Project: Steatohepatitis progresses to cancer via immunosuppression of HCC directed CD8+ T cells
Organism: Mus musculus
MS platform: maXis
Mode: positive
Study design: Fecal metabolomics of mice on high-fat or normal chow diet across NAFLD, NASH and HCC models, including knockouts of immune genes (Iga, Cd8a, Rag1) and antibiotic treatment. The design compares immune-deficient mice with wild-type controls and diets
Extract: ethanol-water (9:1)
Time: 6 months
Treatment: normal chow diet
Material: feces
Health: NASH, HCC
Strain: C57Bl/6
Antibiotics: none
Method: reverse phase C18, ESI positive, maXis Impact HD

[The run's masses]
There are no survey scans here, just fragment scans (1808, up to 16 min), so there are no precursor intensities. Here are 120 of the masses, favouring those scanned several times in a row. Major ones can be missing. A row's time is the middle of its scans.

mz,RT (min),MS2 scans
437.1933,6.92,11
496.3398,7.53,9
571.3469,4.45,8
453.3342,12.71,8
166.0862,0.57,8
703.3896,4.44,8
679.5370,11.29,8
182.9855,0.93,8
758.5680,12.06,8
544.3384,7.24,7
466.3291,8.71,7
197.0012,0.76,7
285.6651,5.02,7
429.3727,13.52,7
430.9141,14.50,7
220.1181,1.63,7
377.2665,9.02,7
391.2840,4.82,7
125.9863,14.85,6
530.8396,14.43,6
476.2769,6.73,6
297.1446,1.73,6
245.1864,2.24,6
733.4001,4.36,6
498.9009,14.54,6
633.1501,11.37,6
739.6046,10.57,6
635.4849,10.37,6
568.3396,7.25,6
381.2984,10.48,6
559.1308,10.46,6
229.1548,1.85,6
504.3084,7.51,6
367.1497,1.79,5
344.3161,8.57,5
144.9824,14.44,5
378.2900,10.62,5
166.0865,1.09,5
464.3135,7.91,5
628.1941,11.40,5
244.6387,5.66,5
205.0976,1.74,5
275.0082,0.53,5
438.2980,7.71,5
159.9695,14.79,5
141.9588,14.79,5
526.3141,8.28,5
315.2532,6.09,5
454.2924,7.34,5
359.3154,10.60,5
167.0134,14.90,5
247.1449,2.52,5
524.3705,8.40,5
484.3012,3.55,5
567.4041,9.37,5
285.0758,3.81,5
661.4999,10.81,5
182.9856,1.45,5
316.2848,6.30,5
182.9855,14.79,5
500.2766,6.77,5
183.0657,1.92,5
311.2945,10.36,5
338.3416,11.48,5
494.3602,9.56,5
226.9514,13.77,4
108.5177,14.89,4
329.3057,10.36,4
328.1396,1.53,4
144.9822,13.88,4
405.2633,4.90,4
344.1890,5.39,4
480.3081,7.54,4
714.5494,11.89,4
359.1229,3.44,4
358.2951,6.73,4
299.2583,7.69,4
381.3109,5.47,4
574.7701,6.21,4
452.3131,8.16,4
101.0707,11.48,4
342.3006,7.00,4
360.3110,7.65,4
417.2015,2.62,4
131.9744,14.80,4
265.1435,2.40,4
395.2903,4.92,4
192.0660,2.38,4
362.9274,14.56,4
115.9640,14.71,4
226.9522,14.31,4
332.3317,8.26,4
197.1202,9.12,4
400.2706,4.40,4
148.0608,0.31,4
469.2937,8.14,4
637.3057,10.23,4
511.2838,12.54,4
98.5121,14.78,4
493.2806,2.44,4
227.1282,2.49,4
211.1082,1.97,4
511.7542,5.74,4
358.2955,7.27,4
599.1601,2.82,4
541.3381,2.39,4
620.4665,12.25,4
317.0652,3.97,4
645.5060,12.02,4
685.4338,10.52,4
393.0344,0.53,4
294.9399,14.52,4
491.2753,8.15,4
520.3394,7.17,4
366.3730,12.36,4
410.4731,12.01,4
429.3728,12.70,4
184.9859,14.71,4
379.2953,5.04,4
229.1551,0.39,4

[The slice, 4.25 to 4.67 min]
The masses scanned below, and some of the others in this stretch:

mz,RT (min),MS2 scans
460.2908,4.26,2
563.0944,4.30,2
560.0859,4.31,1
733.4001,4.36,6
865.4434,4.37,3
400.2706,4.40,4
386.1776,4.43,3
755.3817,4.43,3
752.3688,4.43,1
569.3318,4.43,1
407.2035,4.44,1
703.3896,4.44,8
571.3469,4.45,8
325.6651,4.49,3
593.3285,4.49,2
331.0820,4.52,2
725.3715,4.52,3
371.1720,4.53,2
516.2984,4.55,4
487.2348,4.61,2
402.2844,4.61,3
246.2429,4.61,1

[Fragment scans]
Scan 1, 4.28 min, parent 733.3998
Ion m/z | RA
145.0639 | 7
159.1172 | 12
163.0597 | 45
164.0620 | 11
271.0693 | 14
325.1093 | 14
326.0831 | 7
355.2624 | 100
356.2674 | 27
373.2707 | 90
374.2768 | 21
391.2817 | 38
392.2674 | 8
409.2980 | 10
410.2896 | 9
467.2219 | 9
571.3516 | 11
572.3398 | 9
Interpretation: Tentative composition C36H61O15+. Confidence 0.64.
Assigned peaks:
  145.0639 = C10H9O+
  159.1172 = C12H15+
  163.0597 = C6H11O5+
  355.2624 = C24H35O2+
  373.2707 = C24H37O3+
  391.2817 = C24H39O4+
  409.2980 = C24H41O5+
  571.3516 = C30H51O10+
Structure candidates for C36H60O15 [M+H]+, most likely first:
  CC(CCC(=O)O)C1CCC2C3C(OC4OC(CO)C(O)C(O)C4O)CC4CC(O)CCC4(C)C3CC(OC3OC(CO)C(O)C(O)C3O)C12C 0.13
  something else 0.87

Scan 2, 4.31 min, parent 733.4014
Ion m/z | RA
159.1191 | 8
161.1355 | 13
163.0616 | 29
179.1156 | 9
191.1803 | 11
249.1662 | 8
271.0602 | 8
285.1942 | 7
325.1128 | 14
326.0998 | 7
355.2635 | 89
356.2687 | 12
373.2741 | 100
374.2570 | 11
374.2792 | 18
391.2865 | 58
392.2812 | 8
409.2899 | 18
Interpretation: Tentative composition C36H61O15+. Confidence 0.80.
Assigned peaks:
  163.0616 = C6H11O5+
  191.1803 = C14H23+
  249.1662 = C19H21+
  271.0602 = C15H11O5+
  325.1128 = C12H21O10+
  355.2635 = C24H35O2+
  373.2741 = C24H37O3+
  391.2865 = C24H39O4+

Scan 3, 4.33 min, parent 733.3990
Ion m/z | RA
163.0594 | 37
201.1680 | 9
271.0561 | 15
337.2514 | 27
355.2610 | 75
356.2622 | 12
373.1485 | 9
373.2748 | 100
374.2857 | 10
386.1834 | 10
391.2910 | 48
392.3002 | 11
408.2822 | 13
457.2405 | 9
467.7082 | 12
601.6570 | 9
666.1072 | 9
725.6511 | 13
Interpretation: Tentative composition C36H61O15+. Confidence 0.79.
Assigned peaks:
  163.0594 = C6H11O5+
  337.2514 = C24H33O+
  355.2610 = C24H35O2+
  373.1485 = C17H25O9+
  373.2748 = C24H37O3+
  457.2405 = C23H37O9+
Structure candidates for C36H60O15 [M+H]+, most likely first:
  CC(CCC(=O)O)C1CCC2C3C(OC4OC(CO)C(O)C(O)C4O)CC4CC(O)CCC4(C)C3CC(OC3OC(CO)C(O)C(O)C3O)C12C 0.08
  CC(CCC(=O)OC1OC(COC2OC(CO)C(O)C(O)C2O)C(O)C(O)C1O)C1CCC2C3C(O)CC4CC(O)CCC4(C)C3CC(O)C12C (in silico) 0.03
  something else 0.89

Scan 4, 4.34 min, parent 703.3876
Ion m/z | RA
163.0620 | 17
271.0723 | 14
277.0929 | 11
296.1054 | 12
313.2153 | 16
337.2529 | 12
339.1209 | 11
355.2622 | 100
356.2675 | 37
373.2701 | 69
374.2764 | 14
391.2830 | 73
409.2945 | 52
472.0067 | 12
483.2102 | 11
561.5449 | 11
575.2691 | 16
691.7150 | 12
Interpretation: Tentative composition C35H59O14+. Confidence 0.57.
Assigned peaks:
  271.0723 = C19H11O2+
  277.0929 = C11H17O8+
  313.2153 = C21H29O2+
  337.2529 = C24H33O+
  339.1209 = C20H19O5+
  355.2622 = C24H35O2+
  373.2701 = C24H37O3+
  391.2830 = C24H39O4+
  409.2945 = C24H41O5+
  483.2102 = C20H35O13+
  575.2691 = C27H43O13+

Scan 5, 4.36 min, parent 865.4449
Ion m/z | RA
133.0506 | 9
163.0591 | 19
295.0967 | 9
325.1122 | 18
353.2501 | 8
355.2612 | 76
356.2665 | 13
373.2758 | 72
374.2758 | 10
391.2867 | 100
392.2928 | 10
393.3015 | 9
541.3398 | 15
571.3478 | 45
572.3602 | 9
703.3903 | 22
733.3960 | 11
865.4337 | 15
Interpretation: Losses from the precursor: C5H8O4 to 733.3960, C6H10O5 to 703.3903, C12H20O10 to 541.3398.

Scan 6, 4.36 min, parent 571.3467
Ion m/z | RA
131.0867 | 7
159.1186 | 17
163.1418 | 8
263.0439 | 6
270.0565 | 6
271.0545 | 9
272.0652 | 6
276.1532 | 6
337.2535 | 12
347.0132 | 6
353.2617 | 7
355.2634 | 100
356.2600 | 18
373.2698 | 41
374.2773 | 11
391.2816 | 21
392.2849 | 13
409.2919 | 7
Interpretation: The ion is C30H51O10+. Much of the strong signal is not assigned to this ion.

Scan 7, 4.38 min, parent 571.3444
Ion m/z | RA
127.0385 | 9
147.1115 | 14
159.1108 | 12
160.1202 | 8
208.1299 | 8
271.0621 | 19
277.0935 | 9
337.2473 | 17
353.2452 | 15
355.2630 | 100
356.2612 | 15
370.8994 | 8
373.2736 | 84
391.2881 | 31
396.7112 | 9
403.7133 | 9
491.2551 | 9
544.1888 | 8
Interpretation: Tentative composition C30H51O10+. Much of the strong signal is not assigned to this ion.

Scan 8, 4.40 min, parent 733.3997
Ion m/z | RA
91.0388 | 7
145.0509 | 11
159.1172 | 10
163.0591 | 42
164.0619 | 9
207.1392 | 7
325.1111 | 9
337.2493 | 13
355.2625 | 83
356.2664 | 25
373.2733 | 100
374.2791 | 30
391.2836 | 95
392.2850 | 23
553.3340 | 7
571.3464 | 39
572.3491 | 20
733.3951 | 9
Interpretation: Tentative composition C36H61O15+. A better scan would help confirm this. Confidence 0.77.
Assigned peaks:
  91.0388 = C3H7O3+
  145.0509 = C6H9O4+
  159.1172 = C12H15+
  163.0591 = C6H11O5+
  207.1392 = C13H19O2+
  325.1111 = C12H21O10+
  337.2493 = C24H33O+
  355.2625 = C24H35O2+
  373.2733 = C24H37O3+
  391.2836 = C24H39O4+
  553.3340 = C30H49O9+
  571.3464 = C30H51O10+
  733.3951 = C36H61O15+ precursor

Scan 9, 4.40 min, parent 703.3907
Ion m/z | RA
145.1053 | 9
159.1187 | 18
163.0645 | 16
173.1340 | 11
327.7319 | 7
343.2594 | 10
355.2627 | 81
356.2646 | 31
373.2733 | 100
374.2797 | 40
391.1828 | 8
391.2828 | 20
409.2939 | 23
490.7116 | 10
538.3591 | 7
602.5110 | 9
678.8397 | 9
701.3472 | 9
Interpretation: Tentative composition C35H59O14+. Confidence 0.82. Class: Steroids and steroid derivatives.
Assigned peaks:
  173.1340 = C13H17+
  343.2594 = C23H35O2+
  355.2627 = C24H35O2+
  373.2733 = C24H37O3+
  391.1828 = C14H31O12+
  391.2828 = C24H39O4+
  409.2939 = C24H41O5+

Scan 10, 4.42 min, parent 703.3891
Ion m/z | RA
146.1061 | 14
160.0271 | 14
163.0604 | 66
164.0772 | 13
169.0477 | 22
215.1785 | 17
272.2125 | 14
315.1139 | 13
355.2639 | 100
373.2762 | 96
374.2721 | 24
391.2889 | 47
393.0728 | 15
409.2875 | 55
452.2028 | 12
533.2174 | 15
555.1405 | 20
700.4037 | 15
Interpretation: Tentative composition C35H59O14+. A better scan would help confirm this. Confidence 0.80.
Assigned peaks:
  163.0604 = C6H11O5+
  169.0477 = C8H9O4+
  215.1785 = C16H23+
  315.1139 = C25H15+
  355.2639 = C24H35O2+
  373.2762 = C24H37O3+
  533.2174 = C24H37O13+

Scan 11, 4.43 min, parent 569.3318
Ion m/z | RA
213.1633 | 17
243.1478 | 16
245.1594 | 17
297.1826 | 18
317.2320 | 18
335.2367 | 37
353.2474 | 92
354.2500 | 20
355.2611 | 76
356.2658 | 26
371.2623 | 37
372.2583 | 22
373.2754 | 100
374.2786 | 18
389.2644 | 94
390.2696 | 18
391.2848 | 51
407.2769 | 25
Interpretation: Losses from the precursor: C6H10O5 to 407.2769, C6H12O6 to 389.2644.

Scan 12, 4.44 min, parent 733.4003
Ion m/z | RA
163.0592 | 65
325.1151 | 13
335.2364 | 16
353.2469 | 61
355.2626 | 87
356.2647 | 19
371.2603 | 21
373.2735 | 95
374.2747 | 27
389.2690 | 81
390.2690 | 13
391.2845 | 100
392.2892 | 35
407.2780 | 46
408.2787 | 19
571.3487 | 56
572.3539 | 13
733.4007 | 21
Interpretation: Tentative composition C36H61O15+. A better scan would help confirm this. Confidence 0.77.
Assigned peaks:
  163.0592 = C6H11O5+
  325.1151 = C12H21O10+
  335.2364 = C24H31O+
  353.2469 = C24H33O2+
  355.2626 = C24H35O2+
  371.2603 = C24H35O3+
  373.2735 = C24H37O3+
  389.2690 = C24H37O4+
  391.2845 = C24H39O4+
  407.2780 = C24H39O5+
  571.3487 = C30H51O10+
  733.4007 = C36H61O15+ precursor

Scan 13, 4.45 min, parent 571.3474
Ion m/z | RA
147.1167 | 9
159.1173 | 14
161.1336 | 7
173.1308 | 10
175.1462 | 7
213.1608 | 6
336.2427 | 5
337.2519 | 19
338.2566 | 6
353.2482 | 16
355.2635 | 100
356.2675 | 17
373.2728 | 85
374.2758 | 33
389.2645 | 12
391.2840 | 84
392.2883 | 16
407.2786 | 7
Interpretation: Likely formula C30H50O10 ([M+H]+, ion C30H51O10+). Confidence 0.95. Class: Steroids and steroid derivatives.
Assigned peaks:
  147.1167 = C11H15+
  159.1173 = C12H15+
  161.1336 = C12H17+
  173.1308 = C13H17+
  175.1462 = C13H19+
  373.2728 = C24H37O3+
  389.2645 = C24H37O4+
  391.2840 = C24H39O4+
  407.2786 = C24H39O5+
Structure candidates for C30H50O10 [M+H]+, most likely first:
  CC(CCC(=O)O)C1CCC2C3C(O)C(OC4OC(CO)C(O)C(O)C4O)C4CC(O)CCC4(C)C3CCC12C (in silico) 0.09
  CC(CCC(=O)O)C1CCC2C3C(O)C(O)C4CC(OC5OC(CO)C(O)C(O)C5O)CCC4(C)C3CCC12C 0.06
  something else 0.85

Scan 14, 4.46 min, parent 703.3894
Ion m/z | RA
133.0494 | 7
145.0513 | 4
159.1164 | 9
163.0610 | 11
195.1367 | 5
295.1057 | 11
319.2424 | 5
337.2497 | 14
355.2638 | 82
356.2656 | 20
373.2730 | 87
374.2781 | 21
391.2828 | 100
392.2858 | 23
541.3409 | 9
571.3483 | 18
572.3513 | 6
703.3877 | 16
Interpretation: Likely formula C35H58O14 ([M+H]+, ion C35H59O14+). Confidence 0.86. Class: Steroids and steroid derivatives.
Assigned peaks:
  133.0494 = C5H9O4+
  159.1164 = C12H15+
  163.0610 = C6H11O5+
  195.1367 = C12H19O2+
  319.2424 = C24H31+
  337.2497 = C24H33O+
  355.2638 = C24H35O2+
  373.2730 = C24H37O3+
  391.2828 = C24H39O4+
  541.3409 = C29H49O9+
  571.3483 = C30H51O10+
  703.3877 = C35H59O14+ precursor

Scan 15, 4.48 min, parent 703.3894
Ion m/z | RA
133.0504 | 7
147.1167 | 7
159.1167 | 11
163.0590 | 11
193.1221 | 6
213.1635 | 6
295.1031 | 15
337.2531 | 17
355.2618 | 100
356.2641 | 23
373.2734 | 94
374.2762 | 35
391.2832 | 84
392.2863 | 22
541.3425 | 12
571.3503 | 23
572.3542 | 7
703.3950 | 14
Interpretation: Likely formula C35H58O14 ([M+H]+, ion C35H59O14+). Confidence 0.86. Class: Steroids and steroid derivatives.
Assigned peaks:
  133.0504 = C5H9O4+
  147.1167 = C11H15+
  159.1167 = C12H15+
  163.0590 = C6H11O5+
  193.1221 = C12H17O2+
  213.1635 = C16H21+
  295.1031 = C11H19O9+
  337.2531 = C24H33O+
  355.2618 = C24H35O2+
  373.2734 = C24H37O3+
  391.2832 = C24H39O4+
  541.3425 = C29H49O9+
  571.3503 = C30H51O10+
  703.3950 = C35H59O14+ precursor

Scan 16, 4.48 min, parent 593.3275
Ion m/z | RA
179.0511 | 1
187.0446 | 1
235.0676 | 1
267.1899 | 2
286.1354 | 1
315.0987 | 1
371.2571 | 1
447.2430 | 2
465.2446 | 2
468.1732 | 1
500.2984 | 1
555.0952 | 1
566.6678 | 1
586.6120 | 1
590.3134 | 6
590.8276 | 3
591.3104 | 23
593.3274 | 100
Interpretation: Comes out with scan 13, and together they fit one molecule, C30H50O10, as [M+H]+ there and [M+Na]+ here. From this scan alone: Tentative composition C33H45N4O6+. A better scan would help confirm this.

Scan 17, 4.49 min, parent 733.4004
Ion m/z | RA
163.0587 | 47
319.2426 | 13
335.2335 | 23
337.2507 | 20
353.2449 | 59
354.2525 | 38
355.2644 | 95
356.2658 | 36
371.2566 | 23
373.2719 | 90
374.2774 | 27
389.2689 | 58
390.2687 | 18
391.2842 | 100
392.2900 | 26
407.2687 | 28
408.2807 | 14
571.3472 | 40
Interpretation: Tentative composition C36H61O15+. A better scan would help confirm this. Confidence 0.78.
Assigned peaks:
  163.0587 = C6H11O5+
  319.2426 = C24H31+
  335.2335 = C24H31O+
  337.2507 = C24H33O+
  353.2449 = C24H33O2+
  355.2644 = C24H35O2+
  371.2566 = C24H35O3+
  373.2719 = C24H37O3+
  389.2689 = C24H37O4+
  391.2842 = C24H39O4+
  571.3472 = C30H51O10+

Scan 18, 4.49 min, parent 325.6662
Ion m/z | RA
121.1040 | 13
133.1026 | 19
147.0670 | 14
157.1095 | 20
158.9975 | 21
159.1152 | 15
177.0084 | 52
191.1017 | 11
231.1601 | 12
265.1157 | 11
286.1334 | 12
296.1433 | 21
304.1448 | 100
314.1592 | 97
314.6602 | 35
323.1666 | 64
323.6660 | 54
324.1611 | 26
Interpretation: Not annotated.

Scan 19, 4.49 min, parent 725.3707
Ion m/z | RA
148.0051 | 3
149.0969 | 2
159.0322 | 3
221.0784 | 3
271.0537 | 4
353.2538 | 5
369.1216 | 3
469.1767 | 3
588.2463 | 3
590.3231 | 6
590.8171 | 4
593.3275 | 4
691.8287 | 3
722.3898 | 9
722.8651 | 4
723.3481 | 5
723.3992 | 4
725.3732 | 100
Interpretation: Comes out with scan 14, and the two masses fit one molecule, C35H58O14, as [M+H]+ there and [M+Na]+ here. The ion is then C35H58NaO14+.

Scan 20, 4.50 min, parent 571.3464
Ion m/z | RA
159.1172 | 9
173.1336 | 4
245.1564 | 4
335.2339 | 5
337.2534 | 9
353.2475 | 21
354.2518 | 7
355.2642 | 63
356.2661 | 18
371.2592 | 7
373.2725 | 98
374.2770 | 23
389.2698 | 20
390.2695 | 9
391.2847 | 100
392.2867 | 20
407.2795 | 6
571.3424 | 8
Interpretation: Likely formula C30H50O10 ([M+H]+, ion C30H51O10+). A better scan would help confirm this. Confidence 0.77.
Assigned peaks:
  159.1172 = C12H15+
  373.2725 = C24H37O3+
  389.2698 = C24H37O4+
  391.2847 = C24H39O4+
  407.2795 = C24H39O5+
  571.3424 = C30H51O10+ precursor
Structure candidates for C30H50O10 [M+H]+, most likely first:
  CC(CCC(=O)O)C1CCC2C3C(O)CC4CC(OC5OC(CO)C(O)C(O)C5O)CCC4(C)C3CC(O)C12C 0.13
  CC(CCC(=O)O)C1CCC2C3C(O)C(O)C4CC(OC5OC(CO)C(O)C(O)C5O)CCC4(C)C3CCC12C 0.08
  something else 0.79

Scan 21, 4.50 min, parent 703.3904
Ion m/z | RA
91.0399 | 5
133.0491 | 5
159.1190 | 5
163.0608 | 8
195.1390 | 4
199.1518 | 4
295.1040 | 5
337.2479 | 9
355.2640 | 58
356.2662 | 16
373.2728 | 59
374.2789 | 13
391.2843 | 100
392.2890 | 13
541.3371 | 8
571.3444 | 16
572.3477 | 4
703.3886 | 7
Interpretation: Likely formula C35H58O14 ([M+H]+, ion C35H59O14+). Confidence 0.86. Class: Steroids and steroid derivatives.
Assigned peaks:
  91.0399 = C3H7O3+
  133.0491 = C5H9O4+
  163.0608 = C6H11O5+
  295.1040 = C11H19O9+
  355.2640 = C24H35O2+
  373.2728 = C24H37O3+
  391.2843 = C24H39O4+
  541.3371 = C29H49O9+
  571.3444 = C30H51O10+
  703.3886 = C35H59O14+ precursor

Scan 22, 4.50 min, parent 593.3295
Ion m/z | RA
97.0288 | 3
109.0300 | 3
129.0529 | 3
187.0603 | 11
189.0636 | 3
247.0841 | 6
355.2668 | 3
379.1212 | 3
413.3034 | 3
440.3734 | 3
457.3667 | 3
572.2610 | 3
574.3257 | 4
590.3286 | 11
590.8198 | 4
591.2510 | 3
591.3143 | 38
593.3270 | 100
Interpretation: Elutes with scan 13, and the two masses fit one molecule, C30H50O10, as [M+H]+ there and [M+Na]+ here. From this scan alone: Tentative composition C33H45N4O6+. A better scan would help confirm this.

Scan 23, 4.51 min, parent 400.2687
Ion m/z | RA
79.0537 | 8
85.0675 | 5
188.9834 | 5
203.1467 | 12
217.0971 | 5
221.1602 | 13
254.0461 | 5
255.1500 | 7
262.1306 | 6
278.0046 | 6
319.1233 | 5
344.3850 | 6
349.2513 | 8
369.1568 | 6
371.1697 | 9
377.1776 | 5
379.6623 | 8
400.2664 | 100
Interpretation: Tentative composition C21H38NO6+. A better scan would help confirm this.

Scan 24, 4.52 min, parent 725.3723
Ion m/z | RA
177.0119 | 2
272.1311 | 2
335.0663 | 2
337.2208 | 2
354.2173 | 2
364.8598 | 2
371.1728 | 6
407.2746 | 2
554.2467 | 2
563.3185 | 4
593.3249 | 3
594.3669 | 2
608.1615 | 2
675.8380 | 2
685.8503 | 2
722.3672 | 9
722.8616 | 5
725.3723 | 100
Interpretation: Comes out with scan 14, and together they fit one molecule, C35H58O14, as [M+H]+ there and [M+Na]+ here. The ion is then C35H58NaO14+.

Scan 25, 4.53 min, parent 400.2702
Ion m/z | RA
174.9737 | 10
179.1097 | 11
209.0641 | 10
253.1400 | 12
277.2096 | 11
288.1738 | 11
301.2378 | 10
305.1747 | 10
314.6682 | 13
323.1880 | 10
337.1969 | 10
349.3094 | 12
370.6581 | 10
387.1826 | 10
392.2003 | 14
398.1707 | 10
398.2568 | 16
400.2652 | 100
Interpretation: Tentative composition C21H38NO6+. A better scan would help confirm this.

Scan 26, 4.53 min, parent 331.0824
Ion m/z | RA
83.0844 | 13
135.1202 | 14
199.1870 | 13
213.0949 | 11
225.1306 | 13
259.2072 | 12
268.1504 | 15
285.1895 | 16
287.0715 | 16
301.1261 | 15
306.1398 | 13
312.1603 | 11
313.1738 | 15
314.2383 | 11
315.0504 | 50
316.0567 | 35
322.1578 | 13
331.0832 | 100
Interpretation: Tentative composition C17H15O7+.

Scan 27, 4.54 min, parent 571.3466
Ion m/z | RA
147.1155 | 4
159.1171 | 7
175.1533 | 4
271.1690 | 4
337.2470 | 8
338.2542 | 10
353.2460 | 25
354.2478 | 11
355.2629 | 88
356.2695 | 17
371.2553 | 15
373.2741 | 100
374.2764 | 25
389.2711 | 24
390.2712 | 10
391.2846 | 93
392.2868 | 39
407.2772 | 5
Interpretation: Likely formula C30H50O10 ([M+H]+, ion C30H51O10+). A better scan would help confirm this. Confidence 0.77.
Assigned peaks:
  159.1171 = C12H15+
  373.2741 = C24H37O3+
  389.2711 = C24H37O4+
  391.2846 = C24H39O4+
  407.2772 = C24H39O5+
Structure candidates for C30H50O10 [M+H]+, most likely first:
  CC(CCC(=O)O)C1CCC2C3C(O)CC4CC(OC5OC(CO)C(O)C(O)C5O)CCC4(C)C3CC(O)C12C 0.13
  CC(CCC(=O)O)C1CCC2C3C(O)C(O)C4CC(OC5OC(CO)C(O)C(O)C5O)CCC4(C)C3CCC12C 0.08
  something else 0.79

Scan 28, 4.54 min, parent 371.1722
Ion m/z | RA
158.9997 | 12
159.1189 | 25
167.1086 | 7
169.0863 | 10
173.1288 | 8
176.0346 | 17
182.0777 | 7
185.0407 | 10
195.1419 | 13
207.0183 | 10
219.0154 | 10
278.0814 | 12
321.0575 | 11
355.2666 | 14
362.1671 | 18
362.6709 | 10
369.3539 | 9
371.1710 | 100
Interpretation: Losses from the precursor: C6H8O6 to 195.1419.

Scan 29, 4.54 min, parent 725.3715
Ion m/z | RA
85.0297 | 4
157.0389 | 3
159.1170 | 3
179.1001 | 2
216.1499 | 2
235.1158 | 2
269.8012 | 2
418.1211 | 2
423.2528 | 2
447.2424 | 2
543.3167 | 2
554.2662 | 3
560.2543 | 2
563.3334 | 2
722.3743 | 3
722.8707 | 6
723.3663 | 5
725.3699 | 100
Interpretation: Elutes with scan 14, and together they fit one molecule, C35H58O14, as [M+H]+ there and [M+Na]+ here. So this ion is probably C35H58NaO14+.
Assigned peaks:
  85.0297 = C4H5O2+
  159.1170 = C12H15+
  235.1158 = C10H19O6+
  423.2528 = C25H36NaO4+
  725.3699 = C35H58NaO14+ precursor

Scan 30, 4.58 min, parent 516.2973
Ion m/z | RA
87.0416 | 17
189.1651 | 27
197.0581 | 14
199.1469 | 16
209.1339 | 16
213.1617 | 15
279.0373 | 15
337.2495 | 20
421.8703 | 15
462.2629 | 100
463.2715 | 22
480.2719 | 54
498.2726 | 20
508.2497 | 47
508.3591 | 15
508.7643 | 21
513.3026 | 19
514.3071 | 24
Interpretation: The ion is C26H46NO7S+. A better scan would help confirm this.

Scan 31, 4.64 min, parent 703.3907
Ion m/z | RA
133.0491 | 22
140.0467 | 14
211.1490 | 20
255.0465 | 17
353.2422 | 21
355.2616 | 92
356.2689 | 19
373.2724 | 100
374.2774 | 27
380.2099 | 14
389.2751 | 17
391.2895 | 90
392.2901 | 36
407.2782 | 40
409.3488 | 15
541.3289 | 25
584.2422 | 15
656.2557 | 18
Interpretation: Tentative composition C35H59O14+. Confidence 0.69.
Assigned peaks:
  133.0491 = C5H9O4+
  211.1490 = C16H19+
  355.2616 = C24H35O2+
  373.2724 = C24H37O3+
  407.2782 = C24H39O5+
  409.3488 = C29H45O+

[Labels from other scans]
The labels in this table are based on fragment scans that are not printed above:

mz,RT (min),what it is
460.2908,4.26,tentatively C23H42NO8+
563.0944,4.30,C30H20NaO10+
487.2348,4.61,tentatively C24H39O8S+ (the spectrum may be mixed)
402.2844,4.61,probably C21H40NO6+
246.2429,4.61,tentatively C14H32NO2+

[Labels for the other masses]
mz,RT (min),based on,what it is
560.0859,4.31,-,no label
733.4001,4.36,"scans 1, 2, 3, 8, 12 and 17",tentatively C36H61O15+
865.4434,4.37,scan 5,no label
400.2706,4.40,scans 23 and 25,tentatively C21H38NO6+
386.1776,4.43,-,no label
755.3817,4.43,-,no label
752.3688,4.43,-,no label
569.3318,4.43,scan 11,no label
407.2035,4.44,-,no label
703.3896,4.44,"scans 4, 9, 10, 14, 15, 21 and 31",probably C35H58O14 [M+H]+
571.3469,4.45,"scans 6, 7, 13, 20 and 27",probably C30H50O10 [M+H]+
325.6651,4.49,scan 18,no label
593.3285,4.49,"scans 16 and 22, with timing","tentatively C33H45N4O6+, though it may just be [M+Na]+ of the molecule that gives 571.3469 (C30H50O10)"
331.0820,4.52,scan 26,tentatively C17H15O7+
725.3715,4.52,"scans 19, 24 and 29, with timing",probably [M+Na]+ of the molecule that gives 703.3896 (C35H58O14)
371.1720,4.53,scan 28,no label
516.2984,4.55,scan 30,probably C26H46NO7S+

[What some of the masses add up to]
- At 4.44 min, 2 masses probably come from one molecule, C35H58O14: 703.3896 [M+H]+ and 725.3715 [M+Na]+.